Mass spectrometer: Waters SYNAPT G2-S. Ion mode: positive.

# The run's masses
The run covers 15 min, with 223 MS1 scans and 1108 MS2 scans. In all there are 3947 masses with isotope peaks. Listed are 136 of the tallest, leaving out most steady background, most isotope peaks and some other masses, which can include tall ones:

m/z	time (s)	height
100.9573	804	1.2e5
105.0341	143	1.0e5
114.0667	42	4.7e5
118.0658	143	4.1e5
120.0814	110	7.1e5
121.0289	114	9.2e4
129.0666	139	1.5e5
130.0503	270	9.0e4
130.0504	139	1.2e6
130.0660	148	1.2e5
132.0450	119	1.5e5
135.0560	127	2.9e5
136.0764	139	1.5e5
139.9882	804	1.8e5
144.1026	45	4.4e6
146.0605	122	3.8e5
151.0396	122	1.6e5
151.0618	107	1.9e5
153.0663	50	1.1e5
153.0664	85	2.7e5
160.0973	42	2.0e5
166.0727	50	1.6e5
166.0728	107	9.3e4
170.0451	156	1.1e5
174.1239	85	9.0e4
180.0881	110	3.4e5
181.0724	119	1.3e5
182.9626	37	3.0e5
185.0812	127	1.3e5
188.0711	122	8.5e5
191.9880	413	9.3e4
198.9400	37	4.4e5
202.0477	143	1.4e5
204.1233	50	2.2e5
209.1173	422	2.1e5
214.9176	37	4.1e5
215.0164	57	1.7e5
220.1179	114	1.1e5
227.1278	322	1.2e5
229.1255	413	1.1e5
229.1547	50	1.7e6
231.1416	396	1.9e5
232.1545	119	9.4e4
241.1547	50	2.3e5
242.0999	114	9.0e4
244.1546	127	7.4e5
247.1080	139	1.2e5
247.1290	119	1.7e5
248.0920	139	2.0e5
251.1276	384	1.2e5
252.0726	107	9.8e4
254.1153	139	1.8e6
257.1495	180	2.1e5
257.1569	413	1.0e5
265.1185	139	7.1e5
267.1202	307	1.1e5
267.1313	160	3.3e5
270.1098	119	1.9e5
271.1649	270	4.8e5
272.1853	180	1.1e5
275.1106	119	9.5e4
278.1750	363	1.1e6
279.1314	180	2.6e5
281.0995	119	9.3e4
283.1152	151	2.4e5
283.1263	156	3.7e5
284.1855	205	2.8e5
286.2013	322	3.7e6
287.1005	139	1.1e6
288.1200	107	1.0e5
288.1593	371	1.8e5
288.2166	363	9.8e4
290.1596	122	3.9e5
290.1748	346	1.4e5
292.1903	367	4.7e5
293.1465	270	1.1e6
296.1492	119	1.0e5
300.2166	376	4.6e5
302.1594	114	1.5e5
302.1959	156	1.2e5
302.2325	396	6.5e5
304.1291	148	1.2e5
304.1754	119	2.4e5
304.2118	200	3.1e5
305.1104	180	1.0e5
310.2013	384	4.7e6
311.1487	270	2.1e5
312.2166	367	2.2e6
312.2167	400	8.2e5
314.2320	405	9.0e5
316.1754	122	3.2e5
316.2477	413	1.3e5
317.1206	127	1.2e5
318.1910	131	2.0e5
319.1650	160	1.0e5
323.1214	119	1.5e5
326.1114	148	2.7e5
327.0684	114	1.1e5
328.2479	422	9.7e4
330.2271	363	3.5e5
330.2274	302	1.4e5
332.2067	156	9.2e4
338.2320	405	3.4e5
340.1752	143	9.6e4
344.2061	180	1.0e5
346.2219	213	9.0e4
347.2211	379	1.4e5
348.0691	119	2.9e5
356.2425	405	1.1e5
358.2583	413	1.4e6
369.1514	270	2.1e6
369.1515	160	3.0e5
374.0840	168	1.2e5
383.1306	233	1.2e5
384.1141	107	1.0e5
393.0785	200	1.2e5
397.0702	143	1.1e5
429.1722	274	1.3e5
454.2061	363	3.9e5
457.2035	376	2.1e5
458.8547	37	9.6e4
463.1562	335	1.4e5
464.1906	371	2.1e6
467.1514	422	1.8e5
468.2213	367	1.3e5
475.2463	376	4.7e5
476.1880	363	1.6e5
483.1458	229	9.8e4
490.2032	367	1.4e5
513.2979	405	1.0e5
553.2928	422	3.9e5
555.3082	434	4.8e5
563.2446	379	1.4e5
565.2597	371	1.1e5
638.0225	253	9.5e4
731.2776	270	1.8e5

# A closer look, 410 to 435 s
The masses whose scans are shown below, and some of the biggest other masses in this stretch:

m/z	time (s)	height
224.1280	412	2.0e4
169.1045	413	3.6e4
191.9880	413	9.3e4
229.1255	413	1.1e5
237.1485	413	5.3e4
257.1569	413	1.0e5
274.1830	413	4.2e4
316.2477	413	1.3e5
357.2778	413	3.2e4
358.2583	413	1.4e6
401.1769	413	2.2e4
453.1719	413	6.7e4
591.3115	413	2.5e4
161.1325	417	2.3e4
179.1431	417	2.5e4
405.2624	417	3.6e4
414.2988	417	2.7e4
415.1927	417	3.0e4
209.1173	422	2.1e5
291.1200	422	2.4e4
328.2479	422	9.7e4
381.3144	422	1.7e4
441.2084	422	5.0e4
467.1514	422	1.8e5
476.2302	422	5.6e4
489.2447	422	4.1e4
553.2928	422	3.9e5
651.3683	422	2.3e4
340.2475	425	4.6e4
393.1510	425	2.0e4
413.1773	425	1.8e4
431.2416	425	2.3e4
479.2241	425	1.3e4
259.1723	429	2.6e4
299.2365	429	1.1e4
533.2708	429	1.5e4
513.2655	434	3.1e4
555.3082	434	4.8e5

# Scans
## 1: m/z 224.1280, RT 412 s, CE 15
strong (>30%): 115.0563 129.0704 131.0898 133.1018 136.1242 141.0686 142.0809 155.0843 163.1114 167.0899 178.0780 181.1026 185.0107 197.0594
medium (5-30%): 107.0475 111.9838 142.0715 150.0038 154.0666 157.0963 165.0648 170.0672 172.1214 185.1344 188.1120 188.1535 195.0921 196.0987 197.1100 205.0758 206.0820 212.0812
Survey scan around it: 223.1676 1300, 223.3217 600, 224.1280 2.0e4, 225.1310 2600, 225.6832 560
Best ion formula, uncertain: C12H18NO3+. Much of the strong signal is not assigned to this ion.

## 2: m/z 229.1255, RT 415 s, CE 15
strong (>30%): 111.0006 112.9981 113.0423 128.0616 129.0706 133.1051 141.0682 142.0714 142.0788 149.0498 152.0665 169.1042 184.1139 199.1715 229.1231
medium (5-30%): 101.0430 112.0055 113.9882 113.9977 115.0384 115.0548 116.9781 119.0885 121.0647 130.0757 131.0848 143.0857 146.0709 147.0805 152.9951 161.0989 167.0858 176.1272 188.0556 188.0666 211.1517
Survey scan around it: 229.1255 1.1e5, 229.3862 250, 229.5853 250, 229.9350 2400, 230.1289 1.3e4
Neutral losses: C2H4O2 to 169.1042.

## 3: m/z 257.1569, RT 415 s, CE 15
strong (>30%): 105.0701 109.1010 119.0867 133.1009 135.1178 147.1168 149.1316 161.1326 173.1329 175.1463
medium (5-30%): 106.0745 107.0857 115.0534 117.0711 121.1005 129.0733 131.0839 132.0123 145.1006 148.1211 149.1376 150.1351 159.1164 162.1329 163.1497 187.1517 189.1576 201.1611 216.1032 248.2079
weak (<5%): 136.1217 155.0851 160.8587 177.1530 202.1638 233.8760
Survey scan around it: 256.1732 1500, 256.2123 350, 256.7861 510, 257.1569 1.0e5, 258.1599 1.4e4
Ranked ion formulas (unconfirmed): C14H25O2S+ 0.85. Assuming C14H25O2S+: peaks explained: 187.1517 C11H23S+, 173.1329 C13H17+, 163.1497 C12H19+, 161.1326 C12H17+, 159.1164 C12H15+, 149.1316 C11H17+, 147.1168 C11H15+, 145.1006 C11H13+, 135.1178 C10H15+, 133.1009 C10H13+, 129.0733 C7H13S+, 121.1005 C9H13+, 119.0867 C9H11+, 117.0711 C9H9+, 115.0534 C9H7+, 109.1010 C8H13+, 107.0857 C8H11+, 105.0701 C8H9+.

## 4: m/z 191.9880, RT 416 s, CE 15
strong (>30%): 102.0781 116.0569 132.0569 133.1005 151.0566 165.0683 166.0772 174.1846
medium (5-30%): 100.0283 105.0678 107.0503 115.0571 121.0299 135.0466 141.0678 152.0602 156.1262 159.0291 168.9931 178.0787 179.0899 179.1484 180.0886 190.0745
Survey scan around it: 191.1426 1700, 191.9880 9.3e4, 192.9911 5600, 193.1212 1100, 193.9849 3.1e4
No annotation.

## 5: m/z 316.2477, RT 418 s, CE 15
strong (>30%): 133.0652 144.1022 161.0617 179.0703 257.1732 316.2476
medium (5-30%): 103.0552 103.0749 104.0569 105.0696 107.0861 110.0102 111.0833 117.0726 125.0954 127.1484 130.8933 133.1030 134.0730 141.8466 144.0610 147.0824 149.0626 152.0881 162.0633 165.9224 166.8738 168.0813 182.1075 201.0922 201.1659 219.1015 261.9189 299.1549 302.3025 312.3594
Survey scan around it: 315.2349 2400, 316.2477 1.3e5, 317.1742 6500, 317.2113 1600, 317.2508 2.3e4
Best ion formula, uncertain: C17H34NO4+. This scan alone may not settle the call.

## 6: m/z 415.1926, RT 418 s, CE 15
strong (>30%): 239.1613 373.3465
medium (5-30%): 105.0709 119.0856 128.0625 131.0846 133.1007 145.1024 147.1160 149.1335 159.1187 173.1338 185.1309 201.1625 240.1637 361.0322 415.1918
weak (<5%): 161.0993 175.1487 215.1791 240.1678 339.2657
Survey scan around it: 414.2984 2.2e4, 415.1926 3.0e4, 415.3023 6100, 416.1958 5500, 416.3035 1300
Neutral losses: C6H8O6 to 239.1613. Low-mass fragments fit 149.1335 C11H17+, 145.1024 C11H13+, 119.0856 C9H11+, 105.0709 C8H9+.

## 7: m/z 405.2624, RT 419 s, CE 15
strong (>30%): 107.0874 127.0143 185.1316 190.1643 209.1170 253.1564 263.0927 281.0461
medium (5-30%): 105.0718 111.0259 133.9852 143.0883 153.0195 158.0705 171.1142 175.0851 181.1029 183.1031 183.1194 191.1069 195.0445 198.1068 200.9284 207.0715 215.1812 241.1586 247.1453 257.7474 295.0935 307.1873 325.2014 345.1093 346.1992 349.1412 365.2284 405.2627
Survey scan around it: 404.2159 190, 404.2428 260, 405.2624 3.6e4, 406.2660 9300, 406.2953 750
Best ion formula, uncertain: C24H37O5+. This scan alone may not settle the call. Much of the strong signal is not assigned to this ion.

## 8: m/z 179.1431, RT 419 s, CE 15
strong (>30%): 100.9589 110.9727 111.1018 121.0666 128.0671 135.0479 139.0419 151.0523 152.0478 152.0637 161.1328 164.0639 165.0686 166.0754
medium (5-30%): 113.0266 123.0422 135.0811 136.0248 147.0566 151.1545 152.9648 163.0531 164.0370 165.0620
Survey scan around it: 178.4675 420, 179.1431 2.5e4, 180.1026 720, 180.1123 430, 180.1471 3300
Best ion formula, uncertain: C12H19O+. Much of the strong signal is not assigned to this ion.

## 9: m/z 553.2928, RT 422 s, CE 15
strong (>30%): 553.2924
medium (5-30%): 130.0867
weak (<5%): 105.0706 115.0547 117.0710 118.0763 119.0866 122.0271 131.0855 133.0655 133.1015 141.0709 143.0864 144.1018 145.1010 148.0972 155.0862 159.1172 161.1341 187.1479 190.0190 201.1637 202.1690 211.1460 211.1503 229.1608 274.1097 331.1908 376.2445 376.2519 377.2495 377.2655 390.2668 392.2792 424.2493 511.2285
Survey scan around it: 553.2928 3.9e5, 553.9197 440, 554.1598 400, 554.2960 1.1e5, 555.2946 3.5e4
Neutral losses: C5H7NO3 to 424.2493. Low-mass fragments fit 159.1172 C12H15+, 155.0862 C12H11+, 148.0972 C6H14NO3+, 143.0864 C11H11+, 141.0709 C11H9+, 133.1015 C10H13+, 131.0855 C10H11+, 119.0866 C9H11+, 117.0710 C9H9+, 115.0547 C9H7+, 105.0706 C8H9+.

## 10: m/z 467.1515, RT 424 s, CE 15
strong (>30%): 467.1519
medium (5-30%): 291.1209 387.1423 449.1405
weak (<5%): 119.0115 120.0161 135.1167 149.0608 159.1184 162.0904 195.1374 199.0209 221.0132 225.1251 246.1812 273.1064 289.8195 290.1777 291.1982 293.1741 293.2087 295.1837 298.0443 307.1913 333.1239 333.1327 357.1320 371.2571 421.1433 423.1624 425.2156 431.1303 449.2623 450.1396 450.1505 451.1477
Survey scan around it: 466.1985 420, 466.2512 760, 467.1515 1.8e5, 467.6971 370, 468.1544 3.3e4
Best ion formula, uncertain: C20H28NaO11+.
Fragment ions: 467.1519 C20H28NaO11+ precursor | 449.1405 C20H26NaO10+ loss of H2O | 423.1624 C19H28NaO9+ loss of CO2 | 387.1423 C19H24NaO7+ loss of CH4O4 | 357.1320 C18H22NaO6+ | 291.1209 C14H20NaO5+ | 225.1251 C14H18NaO+ | 199.0209 C6H8NaO6+ | 149.0608 C9H9O2+ | 135.1167 C10H15+

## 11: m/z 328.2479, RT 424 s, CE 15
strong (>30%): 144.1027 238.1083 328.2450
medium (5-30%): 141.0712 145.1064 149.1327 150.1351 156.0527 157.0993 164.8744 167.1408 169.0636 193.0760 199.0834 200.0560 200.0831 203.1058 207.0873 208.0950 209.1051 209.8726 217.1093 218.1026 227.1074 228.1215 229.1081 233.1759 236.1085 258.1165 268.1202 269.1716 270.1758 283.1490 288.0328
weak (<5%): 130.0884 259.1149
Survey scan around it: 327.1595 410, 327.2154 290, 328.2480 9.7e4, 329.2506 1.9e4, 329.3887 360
Low-mass fragments fit 149.1327 C11H17+.

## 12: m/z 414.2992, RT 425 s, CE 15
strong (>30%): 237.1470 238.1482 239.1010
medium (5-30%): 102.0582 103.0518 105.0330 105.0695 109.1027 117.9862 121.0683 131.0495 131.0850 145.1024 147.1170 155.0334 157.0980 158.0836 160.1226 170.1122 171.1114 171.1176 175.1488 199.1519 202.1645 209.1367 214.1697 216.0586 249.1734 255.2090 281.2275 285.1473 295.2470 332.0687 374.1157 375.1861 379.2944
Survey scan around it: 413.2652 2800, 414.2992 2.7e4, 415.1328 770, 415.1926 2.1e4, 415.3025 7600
Best ion formula, uncertain: C26H40NO3+.
Fragment ions: 285.1473 C18H21O3+ | 281.2275 C21H29+ | 255.2090 C19H27+ | 237.1470 C14H21O3+ | 175.1488 C13H19+ | 171.1176 C13H15+ | 147.1170 C11H15+ | 145.1024 C11H13+ | 131.0850 C10H11+ | 131.0495 C9H7O+ | 105.0695 C8H9+ | 105.0330 C7H5O+

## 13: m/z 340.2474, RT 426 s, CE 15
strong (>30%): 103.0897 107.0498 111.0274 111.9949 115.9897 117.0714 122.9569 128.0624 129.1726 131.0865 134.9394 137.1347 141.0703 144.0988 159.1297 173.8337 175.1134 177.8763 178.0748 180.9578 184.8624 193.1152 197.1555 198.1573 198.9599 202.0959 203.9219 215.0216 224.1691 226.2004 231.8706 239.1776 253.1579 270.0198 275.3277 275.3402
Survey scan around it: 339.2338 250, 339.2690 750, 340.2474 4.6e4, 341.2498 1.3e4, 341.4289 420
Best ion formula, uncertain: C19H34NO4+. This scan alone may not settle the call. Much of the strong signal is not assigned to this ion.

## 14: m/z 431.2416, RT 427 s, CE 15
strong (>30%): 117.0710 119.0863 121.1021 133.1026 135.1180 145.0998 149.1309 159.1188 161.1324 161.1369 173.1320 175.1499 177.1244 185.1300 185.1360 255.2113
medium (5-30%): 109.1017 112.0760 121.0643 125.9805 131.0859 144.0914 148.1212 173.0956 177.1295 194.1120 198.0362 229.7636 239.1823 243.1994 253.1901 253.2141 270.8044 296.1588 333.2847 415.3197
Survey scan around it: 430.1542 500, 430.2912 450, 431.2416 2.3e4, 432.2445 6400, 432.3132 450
Best ion formula, uncertain: C25H35O6+.

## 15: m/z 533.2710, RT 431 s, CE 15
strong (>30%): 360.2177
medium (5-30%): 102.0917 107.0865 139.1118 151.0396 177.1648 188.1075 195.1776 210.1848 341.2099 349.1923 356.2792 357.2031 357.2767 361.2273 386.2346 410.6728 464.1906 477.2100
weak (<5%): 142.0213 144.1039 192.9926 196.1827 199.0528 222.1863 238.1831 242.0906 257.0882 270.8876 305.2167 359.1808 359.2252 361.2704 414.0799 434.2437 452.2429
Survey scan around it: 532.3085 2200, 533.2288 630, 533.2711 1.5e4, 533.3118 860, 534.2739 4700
C27H42NaO9+; most likely C27H42O9 as [M+Na]+. No structure assigned. Class: Steroids and steroid derivatives. This scan alone may not settle the call.
Fragment ions: 477.2100 C23H34NaO9+ loss of C4H8 | 361.2704 C21H38NaO3+ | 359.2252 C22H31O4+ | 359.1808 C19H28NaO5+ | 357.2031 C20H30NaO4+ | 257.0882 C8H17O9+ | 177.1648 C13H21+ | 151.0396 C8H7O3+ | 139.1118 C9H15O+ | 107.0865 C8H11+
Structure candidates for C27H42O9 [M+Na]+, most likely first: 17alpha-hydroxypregnanolone glucuronide, CC(=O)C1(O)CCC2C3CCC4CC(OC5OC(C(=O)O)C(O)C(O)C5O)CCC4(C)C3CCC21C 0.06 | CC12CCC(O)CC1CCC1C2CCC2(C)C(C(=O)COC3OC(C(=O)O)C(O)C(O)C3O)CCC12 0.05 | other 0.89

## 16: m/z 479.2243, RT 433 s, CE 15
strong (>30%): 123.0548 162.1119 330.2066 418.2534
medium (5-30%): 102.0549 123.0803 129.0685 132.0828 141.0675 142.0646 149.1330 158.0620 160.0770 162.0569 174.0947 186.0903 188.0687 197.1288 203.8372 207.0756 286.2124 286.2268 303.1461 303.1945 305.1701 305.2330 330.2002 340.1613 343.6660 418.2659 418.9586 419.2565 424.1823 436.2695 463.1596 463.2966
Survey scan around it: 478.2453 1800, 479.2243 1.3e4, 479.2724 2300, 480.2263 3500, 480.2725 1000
Neutral losses: C6H8O6 to 303.1945. Low-mass fragments fit 149.1330 C11H17+, 102.0549 C4H8NO2+.

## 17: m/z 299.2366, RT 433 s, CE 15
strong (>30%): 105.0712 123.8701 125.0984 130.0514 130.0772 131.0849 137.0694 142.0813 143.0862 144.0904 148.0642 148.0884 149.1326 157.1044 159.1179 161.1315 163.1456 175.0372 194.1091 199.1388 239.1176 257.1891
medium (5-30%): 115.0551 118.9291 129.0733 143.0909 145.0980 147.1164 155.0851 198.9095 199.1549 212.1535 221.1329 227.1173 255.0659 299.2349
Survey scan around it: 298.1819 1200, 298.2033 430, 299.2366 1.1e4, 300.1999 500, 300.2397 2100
Best ion formula, uncertain: C21H31O+. This scan alone may not settle the call. Much of the strong signal is not assigned to this ion.

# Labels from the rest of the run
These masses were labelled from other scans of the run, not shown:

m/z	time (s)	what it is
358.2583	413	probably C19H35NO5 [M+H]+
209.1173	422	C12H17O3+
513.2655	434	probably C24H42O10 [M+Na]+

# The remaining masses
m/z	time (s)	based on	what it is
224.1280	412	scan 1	tentatively C12H18NO3+ (the spectrum may be mixed)
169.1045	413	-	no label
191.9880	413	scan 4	no label
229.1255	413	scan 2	no label
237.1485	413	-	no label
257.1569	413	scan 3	no label
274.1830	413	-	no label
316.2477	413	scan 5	tentatively C17H34NO4+
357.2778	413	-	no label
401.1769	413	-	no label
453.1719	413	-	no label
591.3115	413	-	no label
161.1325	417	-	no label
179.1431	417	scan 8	tentatively C12H19O+ (the spectrum may be mixed)
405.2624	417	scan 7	tentatively C24H37O5+ (the spectrum may be mixed)
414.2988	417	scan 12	tentatively C26H40NO3+
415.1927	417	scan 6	no label
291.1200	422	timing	probably an in-source fragment of the molecule that gives 467.1514 (tentatively C20H28NaO11+)
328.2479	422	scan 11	no label
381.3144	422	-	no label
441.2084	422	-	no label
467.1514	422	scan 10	tentatively C20H28NaO11+
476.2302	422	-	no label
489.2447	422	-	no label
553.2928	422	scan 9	no label
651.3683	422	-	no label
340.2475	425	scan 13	tentatively C19H34NO4+ (the spectrum may be mixed)
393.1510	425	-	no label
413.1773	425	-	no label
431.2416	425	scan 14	tentatively C25H35O6+
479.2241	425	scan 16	no label
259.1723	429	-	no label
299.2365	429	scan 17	tentatively C21H31O+ (the spectrum may be mixed)
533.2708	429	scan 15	probably C27H42O9 [M+Na]+
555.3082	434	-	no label